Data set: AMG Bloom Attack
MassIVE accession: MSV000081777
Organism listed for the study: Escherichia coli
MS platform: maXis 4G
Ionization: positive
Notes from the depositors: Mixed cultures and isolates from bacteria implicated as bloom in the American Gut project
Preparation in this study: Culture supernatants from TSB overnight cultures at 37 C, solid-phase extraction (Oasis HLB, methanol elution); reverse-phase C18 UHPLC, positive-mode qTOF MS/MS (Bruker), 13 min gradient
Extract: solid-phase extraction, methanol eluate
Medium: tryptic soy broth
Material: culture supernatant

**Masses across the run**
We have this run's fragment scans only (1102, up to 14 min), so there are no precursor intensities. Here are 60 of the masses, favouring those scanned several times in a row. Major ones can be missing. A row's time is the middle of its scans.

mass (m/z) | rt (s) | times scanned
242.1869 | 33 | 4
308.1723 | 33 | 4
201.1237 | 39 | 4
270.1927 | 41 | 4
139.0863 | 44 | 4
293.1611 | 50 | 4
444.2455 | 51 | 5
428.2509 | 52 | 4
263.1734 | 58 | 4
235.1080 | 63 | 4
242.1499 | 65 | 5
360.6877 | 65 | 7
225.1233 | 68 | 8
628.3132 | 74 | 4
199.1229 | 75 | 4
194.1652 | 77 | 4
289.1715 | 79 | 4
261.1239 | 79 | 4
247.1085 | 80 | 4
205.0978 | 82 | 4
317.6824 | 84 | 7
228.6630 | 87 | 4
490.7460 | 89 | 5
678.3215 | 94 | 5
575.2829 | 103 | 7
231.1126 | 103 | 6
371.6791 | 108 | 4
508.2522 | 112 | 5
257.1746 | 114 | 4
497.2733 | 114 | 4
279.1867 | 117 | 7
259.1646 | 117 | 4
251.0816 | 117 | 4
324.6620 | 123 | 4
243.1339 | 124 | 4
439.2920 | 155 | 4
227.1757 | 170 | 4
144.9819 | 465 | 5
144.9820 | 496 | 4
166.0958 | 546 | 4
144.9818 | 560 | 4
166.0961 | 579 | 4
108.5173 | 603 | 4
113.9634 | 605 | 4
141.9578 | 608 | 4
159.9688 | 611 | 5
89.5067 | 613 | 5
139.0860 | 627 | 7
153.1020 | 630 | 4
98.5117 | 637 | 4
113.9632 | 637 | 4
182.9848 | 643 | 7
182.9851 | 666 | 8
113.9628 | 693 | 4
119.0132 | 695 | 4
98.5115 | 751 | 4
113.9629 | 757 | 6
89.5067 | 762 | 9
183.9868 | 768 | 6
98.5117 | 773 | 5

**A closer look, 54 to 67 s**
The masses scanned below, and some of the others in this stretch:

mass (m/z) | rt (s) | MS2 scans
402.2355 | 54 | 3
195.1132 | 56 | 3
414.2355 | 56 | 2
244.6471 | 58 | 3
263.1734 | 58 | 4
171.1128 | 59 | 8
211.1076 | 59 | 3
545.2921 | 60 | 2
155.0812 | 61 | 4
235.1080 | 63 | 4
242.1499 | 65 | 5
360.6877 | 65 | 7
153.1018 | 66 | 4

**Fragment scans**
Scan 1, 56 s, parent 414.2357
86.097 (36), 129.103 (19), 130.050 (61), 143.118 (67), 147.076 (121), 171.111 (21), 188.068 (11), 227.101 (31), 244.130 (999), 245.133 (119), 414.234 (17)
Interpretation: Likely formula C18H31N5O6 ([M+H]+, ion C18H32N5O6+). (p = 0.99). Likely class: Polypeptides.
Fragment ions:
- 130.050 C5H8NO3+
- 143.118 C7H15N2O+
- 147.076 C5H11N2O3+
- 244.130 C10H18N3O4+ loss of C8H14N2O2
- 414.234 C18H32N5O6+ precursor
Structure candidates for C18H31N5O6 [M+H]+, most likely first:
- CCC(C)C(NC(=O)CN)C(=O)N1CCCC1C(=O)NC(CCC(N)=O)C(=O)O (in silico) (0.11)
- CC(C)CC(NC(=O)CN)C(=O)N1CCCC1C(=O)NC(CCC(N)=O)C(=O)O (in silico) (0.05)
- not listed (0.84)

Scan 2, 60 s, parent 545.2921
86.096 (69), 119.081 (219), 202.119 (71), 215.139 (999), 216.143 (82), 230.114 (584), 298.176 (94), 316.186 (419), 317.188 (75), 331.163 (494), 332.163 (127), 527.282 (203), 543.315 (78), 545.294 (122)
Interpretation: Likely formula C23H40N6O9 ([M+H]+, ion C23H41N6O9+). (p = 0.97). Likely class: Carboxylic acids and derivatives.
Fragment ions:
- 86.096 C5H12N+
- 119.081 C4H11N2O2+
- 202.119 C8H16N3O3+
- 215.139 C10H19N2O3+
- 298.176 C14H24N3O4+
- 316.186 C14H26N3O5+
- 331.163 C13H23N4O6+
- 332.163 C10H26N3O9+
- 527.282 C23H39N6O8+ loss of H2O
- 545.294 C23H41N6O9+ precursor
Structure candidates for C23H40N6O9 [M+H]+, most likely first:
- CC(C)C(NC(=O)C1CCCN1C(=O)C(NC(=O)C(CCC(N)=O)NC(=O)C(N)C(C)O)C(C)O)C(=O)O (in silico) (0.22)
- not listed (0.78)

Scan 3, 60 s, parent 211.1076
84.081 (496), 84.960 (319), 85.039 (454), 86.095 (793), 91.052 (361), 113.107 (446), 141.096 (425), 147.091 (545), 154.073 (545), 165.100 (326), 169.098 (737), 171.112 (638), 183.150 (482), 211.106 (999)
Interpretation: Tentative composition C10H15N2O3+. Possibly formed in the source. (p = 0.80).
Fragment ions:
- 84.081 C5H10N+ loss of C5H5NO3
- 85.039 C3H5N2O+ loss of C7H10O2
- 86.095 C5H12N+ loss of C5H3NO3
- 91.052 C7H7+ loss of C3H8N2O3
- 113.107 C6H13N2+ loss of C4H2O3
- 147.091 C9H11N2+ loss of CH2O2 + H2O
- 165.100 C9H13N2O+ loss of CH2O2
- 169.098 C8H13N2O2+ loss of C2H2O
- 211.106 C10H15N2O3+ precursor

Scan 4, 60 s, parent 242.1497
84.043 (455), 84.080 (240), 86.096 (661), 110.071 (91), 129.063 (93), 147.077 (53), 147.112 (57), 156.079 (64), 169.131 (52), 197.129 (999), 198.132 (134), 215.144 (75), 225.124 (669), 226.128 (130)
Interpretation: Likely formula C11H19N3O3 ([M+H]+, ion C11H20N3O3+). (p = 0.81). Likely class: Carboxylic acids and derivatives.
Fragment ions:
- 84.043 C4H6NO+ loss of C7H14N2O2
- 84.080 C5H10N+ loss of C6H10N2O3
- 86.096 C5H12N+ loss of C6H8N2O3
- 110.071 C5H8N3+ loss of C6H12O3
- 147.077 C5H11N2O3+ loss of C6H9N
- 147.112 C6H15N2O2+ loss of C5H5NO
- 197.129 C10H17N2O2+ loss of CH3NO
- 225.124 C11H17N2O3+ loss of NH3
Structure candidates for C11H19N3O3 [M+H]+, most likely first:
- CC(C)CC1NC(=O)C(CCC(N)=O)NC1=O (0.51)
- 3-(5-butan-2-yl-3,6-dioxopiperazin-2-yl)propanamide, CCC(C)C1NC(=O)C(CCC(N)=O)NC1=O (in silico) (0.04)
- not listed (0.45)

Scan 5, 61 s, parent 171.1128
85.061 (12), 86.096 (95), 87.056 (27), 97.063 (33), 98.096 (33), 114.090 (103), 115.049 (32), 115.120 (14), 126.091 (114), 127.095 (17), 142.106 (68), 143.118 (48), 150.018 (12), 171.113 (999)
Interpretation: Likely formula C8H14N2O2 ([M+H]+, ion C8H15N2O2+). (p = 0.95). Likely class: Carboxylic acids and derivatives.
Fragment ions:
- 86.096 C5H12N+ loss of C3H3NO2
- 87.056 C3H7N2O+ loss of C5H8O
- 97.063 C6H9O+ loss of C2H6N2O
- 98.096 C6H12N+ loss of C2H3NO2
- 114.090 C6H12NO+ loss of C2H3NO
- 115.049 C4H7N2O2+ loss of C4H8
- 126.091 C7H12NO+ loss of CH3NO
- 143.118 C7H15N2O+ loss of CO
- 171.113 C8H15N2O2+ precursor
Structure candidates for C8H14N2O2 [M+H]+, most likely first:
- 3-(2-methylpropyl)piperazine-2,5-dione, CC(C)CC1NC(=O)CNC1=O (0.19)
- CCC(C)C1NC(=O)CNC1=O (0.15)
- not listed (0.66)

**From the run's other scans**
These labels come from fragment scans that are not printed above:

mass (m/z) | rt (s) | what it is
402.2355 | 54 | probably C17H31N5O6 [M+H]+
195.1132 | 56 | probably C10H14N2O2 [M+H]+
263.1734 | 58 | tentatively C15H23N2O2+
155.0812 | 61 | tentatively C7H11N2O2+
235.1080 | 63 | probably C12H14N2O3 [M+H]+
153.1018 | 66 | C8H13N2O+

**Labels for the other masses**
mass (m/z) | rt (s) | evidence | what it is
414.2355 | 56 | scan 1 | probably C18H31N5O6 [M+H]+
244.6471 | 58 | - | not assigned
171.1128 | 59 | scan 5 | probably C8H14N2O2 [M+H]+
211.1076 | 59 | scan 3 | tentatively C10H15N2O3+
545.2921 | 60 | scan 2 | probably C23H40N6O9 [M+H]+
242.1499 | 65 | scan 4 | probably C11H19N3O3 [M+H]+
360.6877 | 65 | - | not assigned